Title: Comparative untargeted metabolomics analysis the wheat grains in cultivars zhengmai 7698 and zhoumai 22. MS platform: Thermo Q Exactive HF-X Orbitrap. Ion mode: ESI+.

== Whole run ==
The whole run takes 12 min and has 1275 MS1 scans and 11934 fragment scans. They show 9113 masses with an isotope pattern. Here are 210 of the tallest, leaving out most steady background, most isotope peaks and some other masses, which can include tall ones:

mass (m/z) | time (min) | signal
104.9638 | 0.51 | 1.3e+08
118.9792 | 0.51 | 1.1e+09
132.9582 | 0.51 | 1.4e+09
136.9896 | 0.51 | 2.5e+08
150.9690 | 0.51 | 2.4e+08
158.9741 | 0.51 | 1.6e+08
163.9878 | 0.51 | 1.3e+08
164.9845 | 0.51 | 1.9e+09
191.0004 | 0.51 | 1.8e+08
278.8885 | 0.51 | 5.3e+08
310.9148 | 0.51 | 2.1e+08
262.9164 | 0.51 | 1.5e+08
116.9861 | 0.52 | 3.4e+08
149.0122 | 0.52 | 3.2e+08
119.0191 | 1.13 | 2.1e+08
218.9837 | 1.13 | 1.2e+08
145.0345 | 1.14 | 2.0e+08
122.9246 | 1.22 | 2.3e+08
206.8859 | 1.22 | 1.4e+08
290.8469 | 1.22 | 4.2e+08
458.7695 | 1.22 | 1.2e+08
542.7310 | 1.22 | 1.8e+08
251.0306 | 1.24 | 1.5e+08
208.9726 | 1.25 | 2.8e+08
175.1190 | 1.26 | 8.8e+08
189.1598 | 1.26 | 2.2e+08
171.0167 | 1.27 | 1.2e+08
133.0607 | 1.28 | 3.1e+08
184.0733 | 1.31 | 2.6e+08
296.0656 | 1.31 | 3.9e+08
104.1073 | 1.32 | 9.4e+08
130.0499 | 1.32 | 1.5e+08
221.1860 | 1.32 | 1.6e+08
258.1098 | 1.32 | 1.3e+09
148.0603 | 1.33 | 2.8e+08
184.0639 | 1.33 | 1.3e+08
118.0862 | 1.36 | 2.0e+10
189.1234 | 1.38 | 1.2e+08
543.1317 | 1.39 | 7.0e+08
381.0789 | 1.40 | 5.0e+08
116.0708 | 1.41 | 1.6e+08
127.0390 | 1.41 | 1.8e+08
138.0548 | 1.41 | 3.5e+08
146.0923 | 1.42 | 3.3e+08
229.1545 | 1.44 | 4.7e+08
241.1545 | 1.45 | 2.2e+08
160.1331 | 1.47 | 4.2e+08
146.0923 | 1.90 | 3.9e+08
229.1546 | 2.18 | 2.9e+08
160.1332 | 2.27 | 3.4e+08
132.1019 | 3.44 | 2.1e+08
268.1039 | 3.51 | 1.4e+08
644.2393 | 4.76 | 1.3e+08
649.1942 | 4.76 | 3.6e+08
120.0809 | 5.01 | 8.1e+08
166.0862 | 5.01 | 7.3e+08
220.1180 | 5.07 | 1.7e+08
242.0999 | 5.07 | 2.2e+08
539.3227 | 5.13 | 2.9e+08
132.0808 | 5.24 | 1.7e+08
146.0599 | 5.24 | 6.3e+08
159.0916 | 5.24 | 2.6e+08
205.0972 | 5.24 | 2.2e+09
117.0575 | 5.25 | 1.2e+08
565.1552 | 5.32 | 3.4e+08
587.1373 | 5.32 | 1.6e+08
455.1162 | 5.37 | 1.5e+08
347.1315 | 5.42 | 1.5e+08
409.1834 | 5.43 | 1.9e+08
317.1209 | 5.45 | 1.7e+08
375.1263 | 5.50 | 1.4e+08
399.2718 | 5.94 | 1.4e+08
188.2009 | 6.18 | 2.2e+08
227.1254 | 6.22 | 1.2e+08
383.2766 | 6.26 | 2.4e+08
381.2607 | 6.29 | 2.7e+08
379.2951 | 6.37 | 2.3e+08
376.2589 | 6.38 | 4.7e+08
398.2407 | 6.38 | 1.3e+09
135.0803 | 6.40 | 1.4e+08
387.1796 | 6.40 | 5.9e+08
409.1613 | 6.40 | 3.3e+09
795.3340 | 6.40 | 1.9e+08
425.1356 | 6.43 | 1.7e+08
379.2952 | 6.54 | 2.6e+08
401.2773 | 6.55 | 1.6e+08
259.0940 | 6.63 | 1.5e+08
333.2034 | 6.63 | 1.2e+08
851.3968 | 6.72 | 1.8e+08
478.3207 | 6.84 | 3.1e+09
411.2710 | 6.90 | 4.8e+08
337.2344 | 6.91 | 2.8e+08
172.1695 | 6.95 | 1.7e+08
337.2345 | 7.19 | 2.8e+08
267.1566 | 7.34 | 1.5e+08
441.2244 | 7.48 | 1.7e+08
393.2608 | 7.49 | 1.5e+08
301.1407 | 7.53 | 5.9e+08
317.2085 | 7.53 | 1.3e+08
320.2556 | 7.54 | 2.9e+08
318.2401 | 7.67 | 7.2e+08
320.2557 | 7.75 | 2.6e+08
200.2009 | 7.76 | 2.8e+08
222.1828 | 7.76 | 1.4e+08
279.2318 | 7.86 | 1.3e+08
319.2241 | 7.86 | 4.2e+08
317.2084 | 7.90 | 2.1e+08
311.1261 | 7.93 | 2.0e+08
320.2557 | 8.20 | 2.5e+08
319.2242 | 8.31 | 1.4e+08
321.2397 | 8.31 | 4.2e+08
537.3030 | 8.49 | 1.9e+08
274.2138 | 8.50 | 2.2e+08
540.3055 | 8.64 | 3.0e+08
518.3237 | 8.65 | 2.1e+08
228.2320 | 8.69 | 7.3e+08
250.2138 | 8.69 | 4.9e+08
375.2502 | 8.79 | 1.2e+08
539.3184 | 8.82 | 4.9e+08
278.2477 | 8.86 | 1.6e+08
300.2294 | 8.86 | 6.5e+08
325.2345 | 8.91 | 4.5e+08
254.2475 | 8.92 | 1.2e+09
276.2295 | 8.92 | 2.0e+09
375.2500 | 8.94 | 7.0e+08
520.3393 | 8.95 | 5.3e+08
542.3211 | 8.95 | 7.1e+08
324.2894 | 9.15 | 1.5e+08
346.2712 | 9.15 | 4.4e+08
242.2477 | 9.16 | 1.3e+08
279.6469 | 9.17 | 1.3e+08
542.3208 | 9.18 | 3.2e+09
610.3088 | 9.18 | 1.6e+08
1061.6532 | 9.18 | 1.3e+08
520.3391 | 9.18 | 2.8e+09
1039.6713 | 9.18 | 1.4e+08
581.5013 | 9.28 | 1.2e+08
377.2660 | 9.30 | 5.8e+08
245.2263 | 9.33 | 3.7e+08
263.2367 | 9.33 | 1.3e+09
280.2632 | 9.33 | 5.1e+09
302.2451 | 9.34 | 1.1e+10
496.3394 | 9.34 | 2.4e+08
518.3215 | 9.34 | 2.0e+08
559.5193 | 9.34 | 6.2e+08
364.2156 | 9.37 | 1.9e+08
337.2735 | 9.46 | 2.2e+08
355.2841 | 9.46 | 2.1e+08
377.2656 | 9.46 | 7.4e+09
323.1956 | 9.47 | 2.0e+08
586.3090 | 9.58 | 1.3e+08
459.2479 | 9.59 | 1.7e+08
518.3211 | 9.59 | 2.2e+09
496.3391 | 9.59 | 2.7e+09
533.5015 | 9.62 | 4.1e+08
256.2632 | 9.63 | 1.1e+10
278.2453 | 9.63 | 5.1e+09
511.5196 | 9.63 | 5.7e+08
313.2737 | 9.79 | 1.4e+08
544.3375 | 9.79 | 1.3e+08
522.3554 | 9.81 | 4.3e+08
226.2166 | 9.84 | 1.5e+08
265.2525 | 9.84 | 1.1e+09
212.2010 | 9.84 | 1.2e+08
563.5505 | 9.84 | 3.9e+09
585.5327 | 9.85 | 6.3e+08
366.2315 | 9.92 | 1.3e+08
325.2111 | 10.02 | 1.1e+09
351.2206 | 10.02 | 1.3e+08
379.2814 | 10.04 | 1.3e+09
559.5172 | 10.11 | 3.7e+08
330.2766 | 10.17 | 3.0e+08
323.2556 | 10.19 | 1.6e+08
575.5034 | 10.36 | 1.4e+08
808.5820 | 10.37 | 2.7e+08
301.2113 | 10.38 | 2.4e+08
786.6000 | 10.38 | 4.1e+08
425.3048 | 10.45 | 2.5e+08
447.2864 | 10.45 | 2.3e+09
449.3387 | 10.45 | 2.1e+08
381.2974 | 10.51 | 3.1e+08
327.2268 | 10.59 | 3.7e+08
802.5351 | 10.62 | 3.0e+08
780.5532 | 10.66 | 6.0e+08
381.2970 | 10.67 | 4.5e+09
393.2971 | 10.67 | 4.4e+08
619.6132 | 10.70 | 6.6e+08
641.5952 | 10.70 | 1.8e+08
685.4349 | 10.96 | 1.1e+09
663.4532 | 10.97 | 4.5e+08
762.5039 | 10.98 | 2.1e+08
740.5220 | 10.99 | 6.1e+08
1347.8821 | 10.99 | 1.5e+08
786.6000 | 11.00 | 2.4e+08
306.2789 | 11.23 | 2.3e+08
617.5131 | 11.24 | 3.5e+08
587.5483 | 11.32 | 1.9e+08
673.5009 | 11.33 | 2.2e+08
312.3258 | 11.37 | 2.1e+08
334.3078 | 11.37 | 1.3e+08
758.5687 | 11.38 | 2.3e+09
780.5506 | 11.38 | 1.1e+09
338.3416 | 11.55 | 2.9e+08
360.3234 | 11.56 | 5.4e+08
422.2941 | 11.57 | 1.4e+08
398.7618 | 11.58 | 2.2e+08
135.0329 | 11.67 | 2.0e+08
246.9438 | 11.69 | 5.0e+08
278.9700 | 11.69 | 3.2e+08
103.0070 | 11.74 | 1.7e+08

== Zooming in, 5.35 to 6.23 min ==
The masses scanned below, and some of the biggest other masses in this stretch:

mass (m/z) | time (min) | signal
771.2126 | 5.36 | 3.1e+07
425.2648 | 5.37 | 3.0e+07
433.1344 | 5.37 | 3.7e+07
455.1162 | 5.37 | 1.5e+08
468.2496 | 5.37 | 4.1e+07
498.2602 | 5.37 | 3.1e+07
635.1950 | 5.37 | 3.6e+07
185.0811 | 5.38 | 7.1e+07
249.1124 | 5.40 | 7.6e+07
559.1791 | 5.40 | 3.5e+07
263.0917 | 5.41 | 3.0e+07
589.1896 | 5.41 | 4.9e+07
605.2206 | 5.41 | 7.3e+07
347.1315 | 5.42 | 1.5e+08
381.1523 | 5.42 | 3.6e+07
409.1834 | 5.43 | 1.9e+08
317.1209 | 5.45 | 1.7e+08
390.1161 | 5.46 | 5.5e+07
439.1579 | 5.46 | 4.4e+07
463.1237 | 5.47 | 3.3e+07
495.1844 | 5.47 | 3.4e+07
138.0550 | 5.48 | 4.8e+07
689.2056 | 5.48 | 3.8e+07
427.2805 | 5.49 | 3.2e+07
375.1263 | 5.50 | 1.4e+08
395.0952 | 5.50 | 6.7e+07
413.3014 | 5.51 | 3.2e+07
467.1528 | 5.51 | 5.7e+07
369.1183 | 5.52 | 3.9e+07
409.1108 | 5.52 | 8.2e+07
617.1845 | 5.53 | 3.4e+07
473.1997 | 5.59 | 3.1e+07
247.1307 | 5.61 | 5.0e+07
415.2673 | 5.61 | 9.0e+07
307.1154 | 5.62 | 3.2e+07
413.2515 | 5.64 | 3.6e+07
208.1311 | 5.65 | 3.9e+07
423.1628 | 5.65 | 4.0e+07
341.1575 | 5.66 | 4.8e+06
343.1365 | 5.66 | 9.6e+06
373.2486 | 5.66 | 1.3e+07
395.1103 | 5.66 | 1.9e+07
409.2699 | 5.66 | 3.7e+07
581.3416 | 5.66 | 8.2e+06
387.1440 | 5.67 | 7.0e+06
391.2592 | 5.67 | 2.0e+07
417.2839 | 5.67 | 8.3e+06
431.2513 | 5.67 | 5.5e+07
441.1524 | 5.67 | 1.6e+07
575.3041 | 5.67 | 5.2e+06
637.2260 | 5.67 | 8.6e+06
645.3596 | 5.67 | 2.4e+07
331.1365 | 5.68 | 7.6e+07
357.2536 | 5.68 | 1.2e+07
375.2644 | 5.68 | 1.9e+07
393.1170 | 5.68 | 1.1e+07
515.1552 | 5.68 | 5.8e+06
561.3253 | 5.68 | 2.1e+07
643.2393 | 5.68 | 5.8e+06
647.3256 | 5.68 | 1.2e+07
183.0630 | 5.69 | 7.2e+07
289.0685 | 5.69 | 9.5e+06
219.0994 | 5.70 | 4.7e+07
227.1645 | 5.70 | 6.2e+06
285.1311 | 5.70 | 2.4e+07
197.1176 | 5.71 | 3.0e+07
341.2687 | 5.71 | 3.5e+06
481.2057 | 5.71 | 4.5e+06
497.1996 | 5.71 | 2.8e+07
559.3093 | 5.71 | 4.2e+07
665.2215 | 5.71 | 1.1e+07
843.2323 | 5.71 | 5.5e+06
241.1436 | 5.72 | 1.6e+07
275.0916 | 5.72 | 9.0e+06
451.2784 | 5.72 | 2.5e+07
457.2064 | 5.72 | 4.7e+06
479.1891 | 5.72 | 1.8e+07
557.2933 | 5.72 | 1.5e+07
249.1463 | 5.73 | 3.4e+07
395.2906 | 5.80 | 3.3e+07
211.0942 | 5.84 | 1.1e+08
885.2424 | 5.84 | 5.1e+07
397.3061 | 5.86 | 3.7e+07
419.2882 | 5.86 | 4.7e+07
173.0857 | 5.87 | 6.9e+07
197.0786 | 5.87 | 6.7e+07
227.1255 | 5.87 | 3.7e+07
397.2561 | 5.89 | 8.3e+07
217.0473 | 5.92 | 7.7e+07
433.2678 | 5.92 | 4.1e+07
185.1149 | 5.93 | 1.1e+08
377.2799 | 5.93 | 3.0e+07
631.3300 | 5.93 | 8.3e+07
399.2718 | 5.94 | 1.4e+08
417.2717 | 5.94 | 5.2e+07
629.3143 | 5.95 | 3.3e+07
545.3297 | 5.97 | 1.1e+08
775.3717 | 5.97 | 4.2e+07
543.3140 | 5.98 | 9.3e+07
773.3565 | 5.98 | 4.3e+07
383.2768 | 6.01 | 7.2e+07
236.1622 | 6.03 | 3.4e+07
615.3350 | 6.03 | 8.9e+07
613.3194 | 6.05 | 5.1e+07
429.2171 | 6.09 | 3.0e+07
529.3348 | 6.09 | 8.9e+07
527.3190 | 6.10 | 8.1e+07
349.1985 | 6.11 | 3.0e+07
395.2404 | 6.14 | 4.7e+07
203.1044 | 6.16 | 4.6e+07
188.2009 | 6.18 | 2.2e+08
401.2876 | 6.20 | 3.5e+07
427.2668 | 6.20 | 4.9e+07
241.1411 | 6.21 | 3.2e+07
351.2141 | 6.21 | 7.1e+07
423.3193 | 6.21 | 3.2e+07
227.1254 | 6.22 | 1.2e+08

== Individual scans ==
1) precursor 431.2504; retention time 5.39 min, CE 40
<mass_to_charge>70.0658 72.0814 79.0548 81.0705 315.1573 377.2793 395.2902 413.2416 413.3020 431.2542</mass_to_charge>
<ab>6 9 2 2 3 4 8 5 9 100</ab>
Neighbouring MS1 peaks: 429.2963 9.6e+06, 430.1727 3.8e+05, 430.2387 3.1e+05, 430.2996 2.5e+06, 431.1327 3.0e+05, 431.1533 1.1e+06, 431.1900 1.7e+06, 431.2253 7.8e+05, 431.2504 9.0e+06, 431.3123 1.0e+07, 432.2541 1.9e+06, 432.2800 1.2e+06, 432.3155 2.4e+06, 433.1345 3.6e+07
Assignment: Precursor loses H2O to 413.2416. Fragments with one fitting formula: 81.0705 C6H9+, 79.0548 C6H7+, 72.0814 C4H10N+, 70.0658 C4H8N+. Possible markers: 70.0658 (proline immonium). No confident formula. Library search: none. The spectrum may be mixed.

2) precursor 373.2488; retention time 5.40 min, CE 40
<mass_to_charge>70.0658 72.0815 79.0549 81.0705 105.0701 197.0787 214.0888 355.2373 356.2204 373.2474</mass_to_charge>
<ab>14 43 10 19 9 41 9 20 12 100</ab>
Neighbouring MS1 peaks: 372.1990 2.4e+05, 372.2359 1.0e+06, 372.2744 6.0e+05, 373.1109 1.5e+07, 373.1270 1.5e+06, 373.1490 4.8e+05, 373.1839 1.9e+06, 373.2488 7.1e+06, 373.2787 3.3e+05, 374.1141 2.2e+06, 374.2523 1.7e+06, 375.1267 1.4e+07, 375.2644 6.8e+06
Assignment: Ion formula C22H33N2O3+; adduct and structure open.
Assigned peaks: 373.2474 = C22H33N2O3+ precursor | 105.0701 = C8H9+ | 81.0705 = C6H9+ | 79.0549 = C6H7+ | 72.0815 = C4H10N+ | 70.0658 = C4H8N+

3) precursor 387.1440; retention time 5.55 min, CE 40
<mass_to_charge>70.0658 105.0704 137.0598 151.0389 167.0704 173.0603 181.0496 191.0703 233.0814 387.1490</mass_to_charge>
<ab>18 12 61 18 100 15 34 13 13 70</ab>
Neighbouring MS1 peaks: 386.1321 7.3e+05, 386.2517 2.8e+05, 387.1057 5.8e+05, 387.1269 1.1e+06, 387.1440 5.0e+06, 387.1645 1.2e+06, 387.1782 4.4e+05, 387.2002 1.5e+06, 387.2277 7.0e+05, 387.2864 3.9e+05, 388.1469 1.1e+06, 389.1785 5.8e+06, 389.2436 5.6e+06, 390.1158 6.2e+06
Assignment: Fragments with one fitting formula: 105.0704 C8H9+, 70.0658 C4H8N+. Possible markers: 70.0658 (proline immonium). No confident formula. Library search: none. The spectrum may be mixed.

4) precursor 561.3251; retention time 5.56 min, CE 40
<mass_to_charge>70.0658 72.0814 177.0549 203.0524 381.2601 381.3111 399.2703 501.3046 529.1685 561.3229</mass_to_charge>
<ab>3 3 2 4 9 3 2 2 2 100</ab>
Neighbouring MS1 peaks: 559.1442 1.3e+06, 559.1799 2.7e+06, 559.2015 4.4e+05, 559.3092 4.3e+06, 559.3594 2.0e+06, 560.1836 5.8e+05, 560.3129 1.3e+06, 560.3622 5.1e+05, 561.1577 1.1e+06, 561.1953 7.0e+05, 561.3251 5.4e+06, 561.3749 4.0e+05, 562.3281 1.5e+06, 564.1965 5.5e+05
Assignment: Precursor loses C2H4O2 to 501.3046. Fragments with one fitting formula: 72.0814 C4H10N+, 70.0658 C4H8N+. Possible markers: 70.0658 (proline immonium). No confident formula. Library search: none.

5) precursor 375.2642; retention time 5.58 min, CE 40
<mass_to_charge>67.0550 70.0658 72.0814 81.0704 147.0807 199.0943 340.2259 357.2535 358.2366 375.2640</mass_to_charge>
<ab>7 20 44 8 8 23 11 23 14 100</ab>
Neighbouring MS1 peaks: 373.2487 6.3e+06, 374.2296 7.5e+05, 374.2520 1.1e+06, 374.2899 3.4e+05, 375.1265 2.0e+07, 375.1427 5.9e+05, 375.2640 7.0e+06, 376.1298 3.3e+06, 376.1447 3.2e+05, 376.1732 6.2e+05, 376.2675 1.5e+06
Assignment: Ion formula C22H35N2O3+; adduct and structure open. May be an in-source fragment.
Assigned peaks: 375.2640 = C22H35N2O3+ precursor | 357.2535 = C22H33N2O2+ | 147.0807 = C10H11O+ | 81.0704 = C6H9+ | 72.0814 = C4H10N+ | 70.0658 = C4H8N+ | 67.0550 = C5H7+

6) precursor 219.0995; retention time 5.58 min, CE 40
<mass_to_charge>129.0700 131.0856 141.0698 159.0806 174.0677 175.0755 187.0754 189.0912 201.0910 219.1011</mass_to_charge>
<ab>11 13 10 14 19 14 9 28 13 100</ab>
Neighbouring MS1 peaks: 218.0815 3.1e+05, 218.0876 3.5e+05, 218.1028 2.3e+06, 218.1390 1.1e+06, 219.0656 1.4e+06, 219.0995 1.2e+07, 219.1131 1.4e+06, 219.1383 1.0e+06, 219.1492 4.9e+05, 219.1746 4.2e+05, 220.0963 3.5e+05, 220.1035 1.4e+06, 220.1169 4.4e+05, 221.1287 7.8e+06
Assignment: Best ion formula, uncertain: C13H15O3+.
Assigned peaks: 219.1011 = C13H15O3+ precursor | 201.0910 = C13H13O2+ | 189.0912 = C12H13O2+ | 187.0754 = C12H11O2+ | 175.0755 = C11H11O2+ | 174.0677 = C11H10O2+• | 159.0806 = C11H11O+ | 141.0698 = C11H9+ | 131.0856 = C10H11+ | 129.0700 = C10H9+

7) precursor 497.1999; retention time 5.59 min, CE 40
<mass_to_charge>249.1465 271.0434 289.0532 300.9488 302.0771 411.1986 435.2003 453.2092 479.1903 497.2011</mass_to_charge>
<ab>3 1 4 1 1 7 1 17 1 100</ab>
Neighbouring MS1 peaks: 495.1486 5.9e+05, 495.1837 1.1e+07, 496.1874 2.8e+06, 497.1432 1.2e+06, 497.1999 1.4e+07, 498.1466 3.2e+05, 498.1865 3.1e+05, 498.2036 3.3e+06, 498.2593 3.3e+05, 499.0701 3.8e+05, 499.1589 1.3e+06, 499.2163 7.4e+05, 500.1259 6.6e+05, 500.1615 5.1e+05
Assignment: C22H34NaO11+; most likely C22H34O11 as [M+Na]+. No structure assigned.
Assigned peaks: 497.2011 = C22H34NaO11+ precursor | 479.1903 = C22H32NaO10+ | 453.2092 = C21H34NaO9+ | 435.2003 = C21H32NaO8+ | 411.1986 = C19H32NaO8+ | 289.0532 = C9H14NaO9+ | 271.0434 = C9H12NaO8+ | 249.1465 = C13H22NaO3+

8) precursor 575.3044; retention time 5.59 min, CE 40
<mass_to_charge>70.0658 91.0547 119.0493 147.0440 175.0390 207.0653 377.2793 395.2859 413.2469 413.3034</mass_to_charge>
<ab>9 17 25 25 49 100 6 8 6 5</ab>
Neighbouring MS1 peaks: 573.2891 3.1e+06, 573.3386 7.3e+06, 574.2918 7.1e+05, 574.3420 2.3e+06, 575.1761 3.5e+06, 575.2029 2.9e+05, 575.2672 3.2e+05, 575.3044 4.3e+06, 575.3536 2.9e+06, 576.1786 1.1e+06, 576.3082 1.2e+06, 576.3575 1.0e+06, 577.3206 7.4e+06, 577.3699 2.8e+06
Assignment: Fragments with one fitting formula: 91.0547 C7H7+, 70.0658 C4H8N+. Possible markers: 91.0547 (benzyl or tropylium). No confident formula. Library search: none. The spectrum may be mixed.

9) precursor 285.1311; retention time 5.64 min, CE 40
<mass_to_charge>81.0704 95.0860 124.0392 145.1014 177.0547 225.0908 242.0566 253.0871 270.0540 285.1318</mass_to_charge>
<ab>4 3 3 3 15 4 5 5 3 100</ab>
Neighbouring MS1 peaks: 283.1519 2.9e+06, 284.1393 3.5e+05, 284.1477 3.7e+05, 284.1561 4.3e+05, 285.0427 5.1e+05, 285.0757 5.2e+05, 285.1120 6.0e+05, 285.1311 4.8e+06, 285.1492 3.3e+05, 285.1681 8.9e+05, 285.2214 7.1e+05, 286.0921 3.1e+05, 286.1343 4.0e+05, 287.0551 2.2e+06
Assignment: Fragments with one fitting formula: 145.1014 C11H13+, 95.0860 C7H11+, 81.0704 C6H9+. No confident formula. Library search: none.

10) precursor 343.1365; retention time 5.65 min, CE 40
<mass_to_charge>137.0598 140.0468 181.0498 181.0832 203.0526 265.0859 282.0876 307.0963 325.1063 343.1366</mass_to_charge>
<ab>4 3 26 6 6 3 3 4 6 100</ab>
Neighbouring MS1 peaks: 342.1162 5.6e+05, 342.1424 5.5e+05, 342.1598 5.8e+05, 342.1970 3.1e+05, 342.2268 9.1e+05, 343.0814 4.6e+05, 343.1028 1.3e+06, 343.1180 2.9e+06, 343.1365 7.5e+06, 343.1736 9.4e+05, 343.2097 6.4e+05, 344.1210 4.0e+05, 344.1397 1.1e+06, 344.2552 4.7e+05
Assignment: C14H24NaO8+; most likely C14H24O8 as [M+Na]+. No structure assigned.
Assigned peaks: 343.1366 = C14H24NaO8+ precursor | 203.0526 = C6H12NaO6+ | 181.0832 = C8H14NaO3+ | 181.0498 = C9H9O4+ | 140.0468 = C7H8O3+• | 137.0598 = C8H9O2+

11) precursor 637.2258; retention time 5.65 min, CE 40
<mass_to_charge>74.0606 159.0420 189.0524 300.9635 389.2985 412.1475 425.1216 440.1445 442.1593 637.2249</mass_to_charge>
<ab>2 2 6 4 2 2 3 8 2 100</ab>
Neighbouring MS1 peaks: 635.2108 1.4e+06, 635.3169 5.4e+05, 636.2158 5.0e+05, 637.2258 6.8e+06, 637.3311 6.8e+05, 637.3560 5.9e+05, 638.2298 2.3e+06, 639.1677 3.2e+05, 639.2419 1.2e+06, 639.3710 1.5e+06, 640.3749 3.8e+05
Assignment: Fragments with one fitting formula: 74.0606 C3H8NO+. No confident formula. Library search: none.

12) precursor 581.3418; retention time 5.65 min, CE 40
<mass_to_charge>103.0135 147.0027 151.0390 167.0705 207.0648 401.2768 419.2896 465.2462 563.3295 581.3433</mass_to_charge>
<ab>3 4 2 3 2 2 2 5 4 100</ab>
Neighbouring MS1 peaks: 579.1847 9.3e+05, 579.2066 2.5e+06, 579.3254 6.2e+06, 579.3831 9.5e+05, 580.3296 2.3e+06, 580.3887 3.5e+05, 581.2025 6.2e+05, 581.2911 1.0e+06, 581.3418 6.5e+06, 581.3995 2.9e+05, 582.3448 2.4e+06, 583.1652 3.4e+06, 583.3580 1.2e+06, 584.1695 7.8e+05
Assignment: Precursor loses C6H10O5 to 419.2896. No confident formula. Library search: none.

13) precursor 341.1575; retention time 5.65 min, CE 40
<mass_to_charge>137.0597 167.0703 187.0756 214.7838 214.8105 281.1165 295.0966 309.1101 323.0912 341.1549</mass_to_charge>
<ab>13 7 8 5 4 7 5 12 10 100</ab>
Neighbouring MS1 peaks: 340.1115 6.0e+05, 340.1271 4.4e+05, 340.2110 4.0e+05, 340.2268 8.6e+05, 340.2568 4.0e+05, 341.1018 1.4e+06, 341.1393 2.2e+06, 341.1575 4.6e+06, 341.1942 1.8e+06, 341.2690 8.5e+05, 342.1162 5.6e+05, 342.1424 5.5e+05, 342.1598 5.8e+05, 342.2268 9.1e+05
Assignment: No confident formula. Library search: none. The spectrum may be mixed.

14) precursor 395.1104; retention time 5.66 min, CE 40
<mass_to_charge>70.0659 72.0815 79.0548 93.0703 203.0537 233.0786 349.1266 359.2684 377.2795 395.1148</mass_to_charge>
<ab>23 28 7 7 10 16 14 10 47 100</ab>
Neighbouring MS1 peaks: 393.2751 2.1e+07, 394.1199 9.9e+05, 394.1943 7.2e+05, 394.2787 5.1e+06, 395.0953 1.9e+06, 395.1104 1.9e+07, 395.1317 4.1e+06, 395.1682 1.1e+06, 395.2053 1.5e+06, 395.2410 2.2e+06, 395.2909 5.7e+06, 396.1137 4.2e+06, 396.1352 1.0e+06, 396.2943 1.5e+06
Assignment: Fragments with one fitting formula: 93.0703 C7H9+, 79.0548 C6H7+, 72.0815 C4H10N+, 70.0659 C4H8N+. Possible markers: 70.0659 (proline immonium). No confident formula. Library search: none.

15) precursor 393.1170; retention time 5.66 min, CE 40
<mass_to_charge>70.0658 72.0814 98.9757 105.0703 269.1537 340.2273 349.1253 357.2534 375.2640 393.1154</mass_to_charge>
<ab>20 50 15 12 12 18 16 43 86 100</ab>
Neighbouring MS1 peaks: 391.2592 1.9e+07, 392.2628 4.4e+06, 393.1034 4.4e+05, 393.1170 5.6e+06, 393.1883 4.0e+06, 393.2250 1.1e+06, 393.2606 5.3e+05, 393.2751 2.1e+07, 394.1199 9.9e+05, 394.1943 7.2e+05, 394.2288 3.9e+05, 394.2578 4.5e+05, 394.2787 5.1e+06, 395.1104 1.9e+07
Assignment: Fragments with one fitting formula: 105.0703 C8H9+, 72.0814 C4H10N+, 70.0658 C4H8N+. Possible markers: 70.0658 (proline immonium). No confident formula. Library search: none. The spectrum may be mixed.

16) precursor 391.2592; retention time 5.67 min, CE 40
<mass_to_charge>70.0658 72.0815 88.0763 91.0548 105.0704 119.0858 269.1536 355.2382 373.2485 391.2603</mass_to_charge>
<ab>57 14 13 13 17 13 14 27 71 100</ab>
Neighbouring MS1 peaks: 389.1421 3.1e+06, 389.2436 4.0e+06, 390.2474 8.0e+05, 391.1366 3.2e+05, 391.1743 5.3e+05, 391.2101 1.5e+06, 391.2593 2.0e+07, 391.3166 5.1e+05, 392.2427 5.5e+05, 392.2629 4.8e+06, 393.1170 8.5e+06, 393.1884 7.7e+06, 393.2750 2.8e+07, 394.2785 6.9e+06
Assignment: Best ion formula, uncertain: C22H35N2O4+.
Assigned peaks: 391.2603 = C22H35N2O4+ precursor | 373.2485 = C22H33N2O3+ | 355.2382 = C22H31N2O2+ | 119.0858 = C9H11+ | 105.0704 = C8H9+ | 91.0548 = C7H7+ | 88.0763 = C4H10NO+ | 72.0815 = C4H10N+ | 70.0658 = C4H8N+

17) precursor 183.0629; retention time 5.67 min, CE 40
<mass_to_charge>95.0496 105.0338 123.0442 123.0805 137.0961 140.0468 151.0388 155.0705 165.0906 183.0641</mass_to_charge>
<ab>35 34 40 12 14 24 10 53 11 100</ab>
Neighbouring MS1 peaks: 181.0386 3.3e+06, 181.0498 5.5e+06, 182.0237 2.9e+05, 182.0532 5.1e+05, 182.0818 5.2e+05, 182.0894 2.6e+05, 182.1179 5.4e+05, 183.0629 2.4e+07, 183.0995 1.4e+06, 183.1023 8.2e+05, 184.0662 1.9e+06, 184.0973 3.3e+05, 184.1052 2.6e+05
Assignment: No confident formula. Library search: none.

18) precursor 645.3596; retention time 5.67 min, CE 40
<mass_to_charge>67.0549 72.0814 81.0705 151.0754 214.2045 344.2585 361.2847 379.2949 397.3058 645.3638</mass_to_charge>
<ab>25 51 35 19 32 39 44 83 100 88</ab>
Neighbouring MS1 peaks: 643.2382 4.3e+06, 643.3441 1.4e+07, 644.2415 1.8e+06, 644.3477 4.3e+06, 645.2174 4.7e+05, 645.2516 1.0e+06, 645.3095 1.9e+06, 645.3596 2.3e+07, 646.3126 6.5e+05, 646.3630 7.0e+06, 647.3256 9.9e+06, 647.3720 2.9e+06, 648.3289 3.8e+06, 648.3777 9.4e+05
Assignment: Fragments with one fitting formula: 81.0705 C6H9+, 72.0814 C4H10N+, 67.0549 C5H7+. Ranked ion formulas (unconfirmed): C31H53N2O12+, score 0.47. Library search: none.

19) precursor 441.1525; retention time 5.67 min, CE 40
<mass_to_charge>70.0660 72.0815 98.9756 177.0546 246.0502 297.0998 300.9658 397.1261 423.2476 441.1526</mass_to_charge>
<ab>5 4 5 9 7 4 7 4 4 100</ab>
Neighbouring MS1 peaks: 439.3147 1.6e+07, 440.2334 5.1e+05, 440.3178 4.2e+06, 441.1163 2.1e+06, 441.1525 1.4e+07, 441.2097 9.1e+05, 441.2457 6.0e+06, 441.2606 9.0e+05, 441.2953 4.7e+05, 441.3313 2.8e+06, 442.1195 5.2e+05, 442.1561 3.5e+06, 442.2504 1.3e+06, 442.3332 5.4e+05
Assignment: Fragments with one fitting formula: 72.0815 C4H10N+, 70.0660 C4H8N+. Possible markers: 70.0660 (proline immonium). No confident formula. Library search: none.

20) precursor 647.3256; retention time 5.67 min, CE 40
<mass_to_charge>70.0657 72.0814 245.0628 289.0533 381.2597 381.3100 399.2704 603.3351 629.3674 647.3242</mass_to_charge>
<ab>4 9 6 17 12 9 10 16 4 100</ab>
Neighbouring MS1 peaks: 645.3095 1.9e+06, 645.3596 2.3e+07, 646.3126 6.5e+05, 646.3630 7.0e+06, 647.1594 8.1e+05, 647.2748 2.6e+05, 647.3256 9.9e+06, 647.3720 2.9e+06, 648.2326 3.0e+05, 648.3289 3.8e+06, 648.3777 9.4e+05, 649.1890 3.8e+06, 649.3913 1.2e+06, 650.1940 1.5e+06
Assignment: Fragments with one fitting formula: 72.0814 C4H10N+, 70.0657 C4H8N+. Possible markers: 70.0657 (proline immonium). No confident formula. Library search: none.

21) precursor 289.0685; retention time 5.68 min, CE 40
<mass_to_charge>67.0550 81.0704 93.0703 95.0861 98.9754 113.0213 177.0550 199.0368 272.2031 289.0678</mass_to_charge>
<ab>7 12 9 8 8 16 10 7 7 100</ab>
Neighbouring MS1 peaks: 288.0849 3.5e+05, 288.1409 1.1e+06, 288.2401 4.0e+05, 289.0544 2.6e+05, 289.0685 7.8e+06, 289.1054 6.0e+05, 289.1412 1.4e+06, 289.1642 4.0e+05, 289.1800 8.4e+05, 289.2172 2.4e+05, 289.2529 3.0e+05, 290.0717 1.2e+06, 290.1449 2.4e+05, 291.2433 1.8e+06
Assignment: C13H14NaO6+; most likely C13H14O6 as [M+Na]+. No structure assigned.
Assigned peaks: 289.0678 = C13H14NaO6+ precursor | 199.0368 = C10H8NaO3+ | 177.0550 = C10H9O3+ | 113.0213 = C3H6NaO3+ | 95.0861 = C7H11+ | 93.0703 = C7H9+ | 81.0704 = C6H9+ | 67.0550 = C5H7+

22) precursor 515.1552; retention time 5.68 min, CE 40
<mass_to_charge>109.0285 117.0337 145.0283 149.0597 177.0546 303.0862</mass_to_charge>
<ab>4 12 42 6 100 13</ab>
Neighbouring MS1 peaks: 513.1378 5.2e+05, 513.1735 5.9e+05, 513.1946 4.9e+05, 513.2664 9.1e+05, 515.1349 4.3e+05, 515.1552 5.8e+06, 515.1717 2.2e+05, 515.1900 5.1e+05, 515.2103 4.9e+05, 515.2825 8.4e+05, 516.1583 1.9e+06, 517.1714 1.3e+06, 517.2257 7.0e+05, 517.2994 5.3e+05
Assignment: C26H27O11+; most likely C26H26O11 as [M+H]+. No structure assigned.
Possible structures for C26H28O12 [M+H-H2O]+ (probability): COc1cc(C=CC(=O)OC2C(O)C(O)C(O)C(OC(=O)C=Cc3ccc(O)c(OC)c3)C2O)ccc1O: 0.09 | COc1cc(C=CC(=O)OC2C(O)C(O)C(OC(=O)C=Cc3ccc(O)c(OC)c3)C(O)C2O)ccc1O: 0.06 | something else: 0.85
Assigned peaks: 303.0862 = C16H15O6+ | 177.0546 = C10H9O3+ | 149.0597 = C9H9O2+ | 145.0283 = C9H5O2+ | 117.0337 = C8H5O+ | 109.0285 = C6H5O2+

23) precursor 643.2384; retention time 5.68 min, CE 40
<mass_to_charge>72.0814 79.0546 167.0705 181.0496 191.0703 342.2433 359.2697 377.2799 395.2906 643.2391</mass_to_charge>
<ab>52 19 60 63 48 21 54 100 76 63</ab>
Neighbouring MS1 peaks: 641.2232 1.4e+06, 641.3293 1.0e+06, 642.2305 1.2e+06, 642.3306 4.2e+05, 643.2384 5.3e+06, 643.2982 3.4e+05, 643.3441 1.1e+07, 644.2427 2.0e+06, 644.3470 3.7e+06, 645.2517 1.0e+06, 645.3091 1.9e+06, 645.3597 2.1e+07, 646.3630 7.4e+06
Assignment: Fragments with one fitting formula: 79.0546 C6H7+, 72.0814 C4H10N+. No confident formula. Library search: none. The spectrum may be mixed.

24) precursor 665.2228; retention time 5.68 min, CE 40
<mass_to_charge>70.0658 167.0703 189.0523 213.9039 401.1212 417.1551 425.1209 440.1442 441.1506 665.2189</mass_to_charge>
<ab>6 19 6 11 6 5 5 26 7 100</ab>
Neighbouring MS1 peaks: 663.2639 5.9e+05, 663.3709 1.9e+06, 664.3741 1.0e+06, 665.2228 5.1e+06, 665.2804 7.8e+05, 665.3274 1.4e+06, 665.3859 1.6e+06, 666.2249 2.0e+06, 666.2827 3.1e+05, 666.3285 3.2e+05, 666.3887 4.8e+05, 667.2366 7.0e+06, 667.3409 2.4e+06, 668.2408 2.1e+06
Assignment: Fragments with one fitting formula: 70.0658 C4H8N+. Possible markers: 70.0658 (proline immonium). No confident formula. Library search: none.

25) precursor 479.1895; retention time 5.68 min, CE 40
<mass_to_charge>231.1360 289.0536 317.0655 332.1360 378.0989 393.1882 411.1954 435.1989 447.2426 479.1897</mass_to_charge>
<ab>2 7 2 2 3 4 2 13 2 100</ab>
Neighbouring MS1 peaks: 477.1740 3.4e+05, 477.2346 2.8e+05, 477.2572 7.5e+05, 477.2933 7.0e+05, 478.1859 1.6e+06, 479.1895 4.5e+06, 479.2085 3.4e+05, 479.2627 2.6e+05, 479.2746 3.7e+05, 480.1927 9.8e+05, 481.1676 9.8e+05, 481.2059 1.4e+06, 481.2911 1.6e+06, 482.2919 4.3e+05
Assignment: C22H32NaO10+; most likely C22H32O10 as [M+Na]+. No structure assigned.
Possible structures for C22H32O10 [M+Na]+ (probability): CC1=CC(=O)CC(C)(C)C1C=CC(C)OC1OC(COC(=O)CC(=O)O)C(O)C(O)C1O (in silico): 0.13 | something else: 0.87
Assigned peaks: 479.1897 = C22H32NaO10+ precursor | 435.1989 = C21H32NaO8+ | 393.1882 = C19H30NaO7+ | 289.0536 = C9H14NaO9+ | 231.1360 = C13H20NaO2+

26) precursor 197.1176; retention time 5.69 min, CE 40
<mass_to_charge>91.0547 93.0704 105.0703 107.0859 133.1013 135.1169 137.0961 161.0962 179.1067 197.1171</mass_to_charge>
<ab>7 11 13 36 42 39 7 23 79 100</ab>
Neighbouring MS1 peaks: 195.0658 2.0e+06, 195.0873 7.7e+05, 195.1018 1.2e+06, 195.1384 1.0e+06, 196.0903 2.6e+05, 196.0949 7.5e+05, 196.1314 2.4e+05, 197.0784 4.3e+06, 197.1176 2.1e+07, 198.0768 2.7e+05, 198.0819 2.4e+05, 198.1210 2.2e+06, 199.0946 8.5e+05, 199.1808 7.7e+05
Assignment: Loliolide, C11H16O3, [M+H]+, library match (level 2). SMILES CC1(C)CC(O)CC2(C)OC(=O)C=C12.
Assigned peaks: 197.1171 = C11H17O3+ precursor | 179.1067 = C11H15O2+ | 161.0962 = C11H13O+ | 137.0961 = C9H13O+ | 135.1169 = C10H15+ | 133.1013 = C10H13+ | 107.0859 = C8H11+ | 105.0703 = C8H9+ | 93.0704 = C7H9+ | 91.0547 = C7H7+

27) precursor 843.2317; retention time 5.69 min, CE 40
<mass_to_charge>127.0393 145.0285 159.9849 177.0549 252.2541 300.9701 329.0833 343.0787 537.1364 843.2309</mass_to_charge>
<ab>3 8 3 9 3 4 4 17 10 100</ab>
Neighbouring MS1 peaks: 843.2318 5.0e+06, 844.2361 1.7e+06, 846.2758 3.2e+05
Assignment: C38H44NaO20+; most likely C38H44O20 as [M+Na]+. No structure assigned.
Possible structures for C38H44O20 [M+Na]+ (probability): Smiglaside C (Not validated), COc1cc(C=CC(=O)OCC2OC(CO)(OC3OC(COC(C)=O)C(OC(C)=O)C(O)C3OC(C)=O)C(OC(=O)C=Cc3ccc(O)c(OC)c3)C2O)ccc1O: 0.24 | something else: 0.76
Assigned peaks: 843.2309 = C38H44NaO20+ precursor | 537.1364 = C26H26NaO11+ | 343.0787 = C16H16NaO7+ | 177.0549 = C10H9O3+ | 145.0285 = C9H5O2+ | 127.0393 = C6H7O3+

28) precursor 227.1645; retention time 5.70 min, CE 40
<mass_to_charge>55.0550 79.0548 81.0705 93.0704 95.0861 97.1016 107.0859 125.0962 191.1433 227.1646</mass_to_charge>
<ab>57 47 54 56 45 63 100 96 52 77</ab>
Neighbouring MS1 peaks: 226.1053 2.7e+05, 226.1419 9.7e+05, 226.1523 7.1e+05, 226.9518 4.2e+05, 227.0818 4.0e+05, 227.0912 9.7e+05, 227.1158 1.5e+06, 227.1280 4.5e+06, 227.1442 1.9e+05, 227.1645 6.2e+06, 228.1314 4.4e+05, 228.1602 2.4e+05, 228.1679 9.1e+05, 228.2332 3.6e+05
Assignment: Ion formula C13H23O3+; adduct and structure open.
Assigned peaks: 227.1646 = C13H23O3+ precursor | 191.1433 = C13H19O+ | 125.0962 = C8H13O+ | 107.0859 = C8H11+ | 97.1016 = C7H13+ | 95.0861 = C7H11+ | 93.0704 = C7H9+ | 81.0705 = C6H9+ | 79.0548 = C6H7+ | 55.0550 = C4H7+

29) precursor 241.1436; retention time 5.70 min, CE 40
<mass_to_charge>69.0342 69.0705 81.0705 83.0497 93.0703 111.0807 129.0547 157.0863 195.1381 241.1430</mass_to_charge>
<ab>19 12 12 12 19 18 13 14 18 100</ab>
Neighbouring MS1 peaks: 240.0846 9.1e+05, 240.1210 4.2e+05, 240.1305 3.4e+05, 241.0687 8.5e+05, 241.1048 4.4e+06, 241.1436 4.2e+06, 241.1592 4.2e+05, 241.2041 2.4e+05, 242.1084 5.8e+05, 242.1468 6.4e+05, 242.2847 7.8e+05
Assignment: C13H21O4+; most likely C13H20O4 as [M+H]+. No structure assigned. The spectrum may be mixed.
Assigned peaks: 241.1430 = C13H21O4+ precursor | 195.1381 = C12H19O2+ | 157.0863 = C8H13O3+ | 129.0547 = C6H9O3+ | 111.0807 = C7H11O+ | 93.0703 = C7H9+ | 83.0497 = C5H7O+ | 81.0705 = C6H9+ | 69.0705 = C5H9+ | 69.0342 = C4H5O+

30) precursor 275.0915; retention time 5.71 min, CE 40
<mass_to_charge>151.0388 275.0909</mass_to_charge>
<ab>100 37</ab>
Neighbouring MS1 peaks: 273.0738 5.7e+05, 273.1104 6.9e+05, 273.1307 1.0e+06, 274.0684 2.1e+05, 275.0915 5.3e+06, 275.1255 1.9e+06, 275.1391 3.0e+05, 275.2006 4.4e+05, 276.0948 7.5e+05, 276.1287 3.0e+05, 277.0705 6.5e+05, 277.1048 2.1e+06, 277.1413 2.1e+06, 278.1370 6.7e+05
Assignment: Ion formula C15H15O5+; adduct and structure open.
Assigned peaks: 275.0909 = C15H15O5+ precursor | 151.0388 = C8H7O3+

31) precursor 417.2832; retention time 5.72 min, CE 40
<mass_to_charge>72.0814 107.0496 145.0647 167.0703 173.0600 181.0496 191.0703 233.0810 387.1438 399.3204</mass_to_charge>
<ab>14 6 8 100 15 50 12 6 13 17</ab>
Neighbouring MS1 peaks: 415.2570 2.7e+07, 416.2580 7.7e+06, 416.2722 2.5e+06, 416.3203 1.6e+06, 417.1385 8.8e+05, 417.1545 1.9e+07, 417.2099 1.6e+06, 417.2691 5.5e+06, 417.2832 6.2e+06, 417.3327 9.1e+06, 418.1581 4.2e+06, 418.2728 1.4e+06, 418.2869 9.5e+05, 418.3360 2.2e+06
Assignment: Fragments with one fitting formula: 107.0496 C7H7O+, 72.0814 C4H10N+. No confident formula. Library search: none. The spectrum may be mixed.

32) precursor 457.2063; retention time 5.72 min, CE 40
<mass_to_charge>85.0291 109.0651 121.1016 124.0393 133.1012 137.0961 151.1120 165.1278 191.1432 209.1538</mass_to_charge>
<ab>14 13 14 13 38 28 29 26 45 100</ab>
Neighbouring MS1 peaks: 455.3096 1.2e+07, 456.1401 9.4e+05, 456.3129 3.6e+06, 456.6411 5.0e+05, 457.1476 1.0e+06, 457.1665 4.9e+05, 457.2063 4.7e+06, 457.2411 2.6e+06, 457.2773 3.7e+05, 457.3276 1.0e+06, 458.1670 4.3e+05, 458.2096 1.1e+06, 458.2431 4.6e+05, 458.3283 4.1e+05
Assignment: Elutes with scan 25, and the two masses fit one molecule, C22H32O10, as [M+Na]+ there and [M+H]+ here. That would make the ion C22H33O10+.
Possible structures for C22H32O10 [M+H]+ (probability): CC1=CC(=O)CC(C)(C)C1C=CC(C)OC1OC(COC(=O)CC(=O)O)C(O)C(O)C1O (in silico): 0.19 | something else: 0.81
Assigned peaks: 209.1538 = C13H21O2+ | 191.1432 = C13H19O+ | 165.1278 = C11H17O+ | 151.1120 = C10H15O+ | 137.0961 = C9H13O+ | 133.1012 = C10H13+ | 121.1016 = C9H13+ | 109.0651 = C7H9O+ | 85.0291 = C4H5O2+

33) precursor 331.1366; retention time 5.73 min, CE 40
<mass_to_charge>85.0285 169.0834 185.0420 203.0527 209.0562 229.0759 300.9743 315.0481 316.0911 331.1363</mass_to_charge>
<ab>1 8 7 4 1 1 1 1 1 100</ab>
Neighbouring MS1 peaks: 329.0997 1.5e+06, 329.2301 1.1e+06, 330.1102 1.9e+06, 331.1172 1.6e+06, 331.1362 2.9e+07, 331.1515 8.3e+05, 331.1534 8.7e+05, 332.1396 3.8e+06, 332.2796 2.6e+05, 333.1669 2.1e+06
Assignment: C13H24NaO8+; most likely C13H24O8 as [M+Na]+. No structure assigned.
Assigned peaks: 331.1363 = C13H24NaO8+ precursor | 203.0527 = C6H12NaO6+ | 185.0420 = C6H10NaO5+ | 169.0834 = C7H14NaO3+ | 85.0285 = C4H5O2+

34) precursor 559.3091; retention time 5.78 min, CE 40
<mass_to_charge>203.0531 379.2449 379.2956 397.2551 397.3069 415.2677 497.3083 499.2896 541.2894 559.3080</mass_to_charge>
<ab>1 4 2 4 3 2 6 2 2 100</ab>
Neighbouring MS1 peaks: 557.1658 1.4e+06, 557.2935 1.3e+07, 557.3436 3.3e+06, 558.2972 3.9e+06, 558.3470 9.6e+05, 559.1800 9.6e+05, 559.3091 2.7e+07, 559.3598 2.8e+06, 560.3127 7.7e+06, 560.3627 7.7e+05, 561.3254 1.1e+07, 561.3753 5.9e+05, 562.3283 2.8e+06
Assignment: Precursor loses C2H4O2 to 499.2896. No confident formula. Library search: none.

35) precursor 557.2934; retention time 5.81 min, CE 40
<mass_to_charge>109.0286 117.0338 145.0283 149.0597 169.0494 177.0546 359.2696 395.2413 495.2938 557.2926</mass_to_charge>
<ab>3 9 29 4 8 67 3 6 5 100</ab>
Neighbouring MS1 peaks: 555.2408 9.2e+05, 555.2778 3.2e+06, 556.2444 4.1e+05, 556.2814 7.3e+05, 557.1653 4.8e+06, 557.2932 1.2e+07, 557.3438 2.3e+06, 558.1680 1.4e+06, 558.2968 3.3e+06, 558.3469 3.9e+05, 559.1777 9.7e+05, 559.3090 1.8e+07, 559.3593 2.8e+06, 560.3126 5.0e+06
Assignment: C26H46NaO11+; most likely C26H46O11 as [M+Na]+. No structure assigned. This scan alone may not settle the call.
Assigned peaks: 557.2926 = C26H46NaO11+ precursor | 495.2938 = C25H44NaO8+ | 395.2413 = C20H36NaO6+ | 177.0546 = C10H9O3+ | 169.0494 = C8H9O4+ | 149.0597 = C9H9O2+ | 145.0283 = C9H5O2+ | 117.0338 = C8H5O+ | 109.0286 = C6H5O2+

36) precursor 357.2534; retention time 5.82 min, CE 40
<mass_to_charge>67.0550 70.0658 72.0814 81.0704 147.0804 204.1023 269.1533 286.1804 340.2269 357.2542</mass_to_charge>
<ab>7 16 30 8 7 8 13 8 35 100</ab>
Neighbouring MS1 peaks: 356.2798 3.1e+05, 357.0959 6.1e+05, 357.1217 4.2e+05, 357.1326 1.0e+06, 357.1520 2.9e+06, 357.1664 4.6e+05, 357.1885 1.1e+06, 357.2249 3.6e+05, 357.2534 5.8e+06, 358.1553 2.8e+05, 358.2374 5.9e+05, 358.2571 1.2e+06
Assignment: Best ion formula, uncertain: C22H33N2O2+. The spectrum may be mixed.
Assigned peaks: 357.2542 = C22H33N2O2+ precursor | 340.2269 = C22H30NO2+ | 286.1804 = C18H24NO2+ | 204.1023 = C12H14NO2+ | 147.0804 = C10H11O+ | 81.0704 = C6H9+ | 72.0814 = C4H10N+ | 70.0658 = C4H8N+ | 67.0550 = C5H7+

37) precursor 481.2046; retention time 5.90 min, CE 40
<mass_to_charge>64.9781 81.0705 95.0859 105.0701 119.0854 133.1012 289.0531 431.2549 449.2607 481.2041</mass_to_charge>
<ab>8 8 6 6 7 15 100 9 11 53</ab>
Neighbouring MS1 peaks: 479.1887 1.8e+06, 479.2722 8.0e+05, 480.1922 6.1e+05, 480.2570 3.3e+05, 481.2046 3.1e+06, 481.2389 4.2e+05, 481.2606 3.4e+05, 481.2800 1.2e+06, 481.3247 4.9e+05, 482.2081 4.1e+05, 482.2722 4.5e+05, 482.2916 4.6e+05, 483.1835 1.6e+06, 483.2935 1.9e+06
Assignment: C22H34NaO10+; most likely C22H34O10 as [M+Na]+. No structure assigned.
Assigned peaks: 481.2041 = C22H34NaO10+ precursor | 289.0531 = C9H14NaO9+ | 133.1012 = C10H13+ | 119.0854 = C9H11+ | 105.0701 = C8H9+ | 95.0859 = C7H11+ | 81.0705 = C6H9+

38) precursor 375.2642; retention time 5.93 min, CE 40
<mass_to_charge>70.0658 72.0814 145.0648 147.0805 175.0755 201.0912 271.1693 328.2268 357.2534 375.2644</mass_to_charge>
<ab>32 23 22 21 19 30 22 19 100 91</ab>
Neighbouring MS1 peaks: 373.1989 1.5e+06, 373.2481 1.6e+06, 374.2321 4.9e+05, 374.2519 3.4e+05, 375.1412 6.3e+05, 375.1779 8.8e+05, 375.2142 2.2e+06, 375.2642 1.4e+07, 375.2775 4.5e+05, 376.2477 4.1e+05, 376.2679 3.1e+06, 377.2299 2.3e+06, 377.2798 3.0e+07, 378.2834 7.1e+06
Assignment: Ion formula C22H35N2O3+; adduct and structure open.
Assigned peaks: 375.2644 = C22H35N2O3+ precursor | 357.2534 = C22H33N2O2+ | 328.2268 = C21H30NO2+ | 271.1693 = C18H23O2+ | 201.0912 = C13H13O2+ | 175.0755 = C11H11O2+ | 147.0805 = C10H11O+ | 145.0648 = C10H9O+ | 72.0814 = C4H10N+ | 70.0658 = C4H8N+

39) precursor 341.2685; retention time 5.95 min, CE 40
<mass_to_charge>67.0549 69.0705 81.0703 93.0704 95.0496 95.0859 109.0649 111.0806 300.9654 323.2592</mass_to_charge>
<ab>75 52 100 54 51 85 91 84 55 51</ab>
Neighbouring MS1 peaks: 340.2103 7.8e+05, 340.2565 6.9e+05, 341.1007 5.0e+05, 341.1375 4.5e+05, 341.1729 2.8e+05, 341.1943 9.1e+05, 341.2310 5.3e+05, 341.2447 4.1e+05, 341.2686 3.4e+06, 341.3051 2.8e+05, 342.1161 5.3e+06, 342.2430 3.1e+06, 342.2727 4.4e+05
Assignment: Ion formula C20H37O4+; adduct and structure open.
Assigned peaks: 323.2592 = C20H35O3+ | 111.0806 = C7H11O+ | 109.0649 = C7H9O+ | 95.0859 = C7H11+ | 95.0496 = C6H7O+ | 93.0704 = C7H9+ | 81.0703 = C6H9+ | 69.0705 = C5H9+ | 67.0549 = C5H7+

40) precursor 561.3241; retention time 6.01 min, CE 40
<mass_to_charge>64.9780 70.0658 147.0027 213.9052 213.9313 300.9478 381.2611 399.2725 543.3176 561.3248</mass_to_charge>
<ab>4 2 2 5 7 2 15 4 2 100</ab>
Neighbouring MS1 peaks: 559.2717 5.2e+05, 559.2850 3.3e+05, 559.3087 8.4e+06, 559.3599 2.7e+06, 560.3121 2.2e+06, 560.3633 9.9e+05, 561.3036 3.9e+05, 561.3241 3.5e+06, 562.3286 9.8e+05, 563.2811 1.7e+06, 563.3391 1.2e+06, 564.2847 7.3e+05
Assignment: Precursor loses C6H10O5 to 399.2725, C6H12O6 to 381.2611. Fragments with one fitting formula: 70.0658 C4H8N+. No confident formula. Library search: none.

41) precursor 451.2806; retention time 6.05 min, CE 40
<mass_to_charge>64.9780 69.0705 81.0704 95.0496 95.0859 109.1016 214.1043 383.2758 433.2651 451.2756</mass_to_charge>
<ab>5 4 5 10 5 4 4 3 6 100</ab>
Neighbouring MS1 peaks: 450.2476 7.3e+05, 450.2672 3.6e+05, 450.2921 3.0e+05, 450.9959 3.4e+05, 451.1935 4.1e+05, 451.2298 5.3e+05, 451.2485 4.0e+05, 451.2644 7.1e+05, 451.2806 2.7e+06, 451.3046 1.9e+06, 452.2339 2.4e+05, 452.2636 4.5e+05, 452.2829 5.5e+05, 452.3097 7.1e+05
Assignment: Fragments with one fitting formula: 109.1016 C8H13+, 95.0859 C7H11+, 95.0496 C6H7O+, 81.0704 C6H9+, 69.0705 C5H9+. No confident formula. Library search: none. The spectrum may be mixed.

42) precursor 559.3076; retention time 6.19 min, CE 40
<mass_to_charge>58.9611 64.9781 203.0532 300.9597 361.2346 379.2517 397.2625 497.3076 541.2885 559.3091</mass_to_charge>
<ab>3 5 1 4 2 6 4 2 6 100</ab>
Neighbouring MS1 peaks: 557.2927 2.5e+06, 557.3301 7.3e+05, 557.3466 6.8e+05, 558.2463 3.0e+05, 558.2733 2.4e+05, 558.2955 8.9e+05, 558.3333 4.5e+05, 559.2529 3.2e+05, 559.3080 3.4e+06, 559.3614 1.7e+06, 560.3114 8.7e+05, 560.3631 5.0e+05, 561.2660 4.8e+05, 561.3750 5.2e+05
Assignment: No confident formula. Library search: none.

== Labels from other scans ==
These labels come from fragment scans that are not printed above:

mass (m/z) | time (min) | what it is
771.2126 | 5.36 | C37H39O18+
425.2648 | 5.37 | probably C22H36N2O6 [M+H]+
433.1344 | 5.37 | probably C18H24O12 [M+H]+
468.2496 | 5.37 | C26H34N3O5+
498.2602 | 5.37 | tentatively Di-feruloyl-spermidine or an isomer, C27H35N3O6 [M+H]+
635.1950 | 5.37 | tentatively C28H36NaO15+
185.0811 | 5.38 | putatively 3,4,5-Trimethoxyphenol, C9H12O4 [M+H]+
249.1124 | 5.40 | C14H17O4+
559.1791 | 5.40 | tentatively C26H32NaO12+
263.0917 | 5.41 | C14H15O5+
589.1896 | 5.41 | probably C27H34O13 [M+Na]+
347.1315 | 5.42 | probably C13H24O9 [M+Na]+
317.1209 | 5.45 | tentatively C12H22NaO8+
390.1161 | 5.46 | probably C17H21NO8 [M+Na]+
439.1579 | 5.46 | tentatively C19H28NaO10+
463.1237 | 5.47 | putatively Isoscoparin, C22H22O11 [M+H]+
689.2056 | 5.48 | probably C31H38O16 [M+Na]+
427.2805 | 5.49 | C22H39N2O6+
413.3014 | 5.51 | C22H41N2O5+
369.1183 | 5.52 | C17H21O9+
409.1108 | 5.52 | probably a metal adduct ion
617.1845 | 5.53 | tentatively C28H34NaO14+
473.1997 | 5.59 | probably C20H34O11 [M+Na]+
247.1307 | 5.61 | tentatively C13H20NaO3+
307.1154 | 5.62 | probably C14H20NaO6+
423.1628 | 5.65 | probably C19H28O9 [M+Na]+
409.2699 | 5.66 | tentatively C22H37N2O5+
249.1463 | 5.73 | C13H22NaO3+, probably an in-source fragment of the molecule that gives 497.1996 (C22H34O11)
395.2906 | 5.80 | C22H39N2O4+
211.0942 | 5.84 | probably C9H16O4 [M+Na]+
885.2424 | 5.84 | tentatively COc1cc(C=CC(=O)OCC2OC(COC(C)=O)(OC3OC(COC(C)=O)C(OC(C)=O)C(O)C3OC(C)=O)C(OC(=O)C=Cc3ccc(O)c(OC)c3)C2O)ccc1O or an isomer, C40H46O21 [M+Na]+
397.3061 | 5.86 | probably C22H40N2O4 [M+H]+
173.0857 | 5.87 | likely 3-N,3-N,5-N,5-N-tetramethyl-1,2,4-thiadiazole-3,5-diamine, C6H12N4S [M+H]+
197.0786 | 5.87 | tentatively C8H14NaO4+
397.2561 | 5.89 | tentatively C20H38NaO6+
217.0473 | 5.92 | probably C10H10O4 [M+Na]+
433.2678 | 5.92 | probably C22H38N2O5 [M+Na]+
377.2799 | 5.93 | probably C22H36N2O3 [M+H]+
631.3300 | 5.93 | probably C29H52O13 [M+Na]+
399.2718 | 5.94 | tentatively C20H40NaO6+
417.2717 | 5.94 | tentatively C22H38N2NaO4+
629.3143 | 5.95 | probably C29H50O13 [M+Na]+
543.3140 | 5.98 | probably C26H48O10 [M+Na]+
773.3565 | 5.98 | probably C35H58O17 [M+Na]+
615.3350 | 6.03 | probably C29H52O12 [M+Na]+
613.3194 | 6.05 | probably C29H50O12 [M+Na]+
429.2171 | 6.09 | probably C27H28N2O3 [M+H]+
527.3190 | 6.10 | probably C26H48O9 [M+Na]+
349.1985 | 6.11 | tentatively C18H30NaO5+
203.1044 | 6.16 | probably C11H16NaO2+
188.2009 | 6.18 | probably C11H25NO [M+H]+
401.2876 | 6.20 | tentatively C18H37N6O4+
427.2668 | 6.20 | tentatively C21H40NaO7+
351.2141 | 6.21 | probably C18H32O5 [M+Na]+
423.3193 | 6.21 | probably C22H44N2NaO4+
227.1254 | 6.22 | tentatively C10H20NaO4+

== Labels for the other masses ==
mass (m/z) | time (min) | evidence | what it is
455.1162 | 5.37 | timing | probably [M+Na]+ of the molecule that gives 433.1344 (C18H24O12)
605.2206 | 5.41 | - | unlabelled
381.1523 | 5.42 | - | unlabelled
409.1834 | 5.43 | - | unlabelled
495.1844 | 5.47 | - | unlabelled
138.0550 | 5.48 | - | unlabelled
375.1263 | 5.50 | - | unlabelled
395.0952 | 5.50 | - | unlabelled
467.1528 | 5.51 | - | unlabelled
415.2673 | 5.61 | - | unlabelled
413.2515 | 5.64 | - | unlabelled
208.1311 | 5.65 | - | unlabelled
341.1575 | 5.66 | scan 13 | unlabelled
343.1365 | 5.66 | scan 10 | probably C14H24O8 [M+Na]+
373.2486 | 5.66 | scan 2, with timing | probably [M+H-2H2O]+ of the molecule that gives 409.2699 (tentatively C22H36N2O5)
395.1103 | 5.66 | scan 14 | unlabelled
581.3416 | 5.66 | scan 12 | unlabelled
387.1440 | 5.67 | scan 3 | unlabelled
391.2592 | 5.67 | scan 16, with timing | probably [M+H-H2O]+ of the molecule that gives 409.2699 (tentatively C22H36N2O5)
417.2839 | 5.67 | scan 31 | unlabelled
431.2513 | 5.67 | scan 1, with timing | probably [M+Na]+ of the molecule that gives 409.2699 (tentatively C22H36N2O5)
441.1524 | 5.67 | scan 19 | unlabelled
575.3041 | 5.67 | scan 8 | unlabelled
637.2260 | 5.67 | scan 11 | unlabelled
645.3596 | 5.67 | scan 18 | unlabelled
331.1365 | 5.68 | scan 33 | probably C13H24O8 [M+Na]+
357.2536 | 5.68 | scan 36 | tentatively C22H33N2O2+ (the spectrum may be mixed)
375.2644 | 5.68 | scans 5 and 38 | C22H35N2O3+
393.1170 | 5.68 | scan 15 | unlabelled
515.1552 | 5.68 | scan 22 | probably C26H26O11 [M+H]+
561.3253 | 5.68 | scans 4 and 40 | unlabelled
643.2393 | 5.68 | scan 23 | unlabelled
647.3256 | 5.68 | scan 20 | unlabelled
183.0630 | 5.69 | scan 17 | unlabelled
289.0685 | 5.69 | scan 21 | probably C13H14O6 [M+Na]+
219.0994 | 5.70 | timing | probably [M+Na]+ of the molecule that gives 197.1176 (putatively Loliolide)
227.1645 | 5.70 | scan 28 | C13H23O3+
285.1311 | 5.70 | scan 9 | unlabelled
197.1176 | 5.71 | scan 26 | putatively Loliolide, C11H16O3 [M+H]+
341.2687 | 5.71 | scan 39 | C20H37O4+
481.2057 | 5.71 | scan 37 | probably C22H34O10 [M+Na]+
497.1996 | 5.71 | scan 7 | probably C22H34O11 [M+Na]+
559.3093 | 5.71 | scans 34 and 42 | unlabelled
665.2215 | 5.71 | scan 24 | unlabelled
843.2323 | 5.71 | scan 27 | probably C38H44O20 [M+Na]+
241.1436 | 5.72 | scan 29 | probably C13H20O4 [M+H]+ (the spectrum may be mixed)
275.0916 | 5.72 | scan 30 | C15H15O5+
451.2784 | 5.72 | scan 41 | unlabelled
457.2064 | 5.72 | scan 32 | probably C22H32O10 [M+H]+
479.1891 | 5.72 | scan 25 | probably C22H32O10 [M+Na]+
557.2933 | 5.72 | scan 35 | probably C26H46O11 [M+Na]+
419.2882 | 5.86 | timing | probably [M+Na]+ of the molecule that gives 397.3061 (C22H40N2O4)
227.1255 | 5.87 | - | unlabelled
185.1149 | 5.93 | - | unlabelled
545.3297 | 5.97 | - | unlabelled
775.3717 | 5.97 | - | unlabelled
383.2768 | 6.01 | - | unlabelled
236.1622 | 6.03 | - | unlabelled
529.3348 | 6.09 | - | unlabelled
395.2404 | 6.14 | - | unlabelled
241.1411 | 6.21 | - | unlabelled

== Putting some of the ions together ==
- At 5.37 min, 2 masses probably come from one molecule, C18H24O12: 433.1344 [M+H]+ and 455.1162 [M+Na]+.
- At 5.66 min, 4 masses probably come from one molecule, C22H36N2O5: 409.2699 [M+H]+, 431.2513 [M+Na]+, 391.2592 [M+H-H2O]+ and 373.2486 [M+H-2H2O]+.
- At 5.71 min, 2 masses probably come from one molecule, putatively Loliolide (C11H16O3): 197.1176 [M+H]+ and 219.0994 [M+Na]+.
- At 5.71 min, 2 masses probably come from one molecule, C22H34O11: 497.1996 [M+Na]+ and 249.1463 fragment.
- At 5.86 min, 2 masses probably come from one molecule, C22H40N2O4: 397.3061 [M+H]+ and 419.2882 [M+Na]+.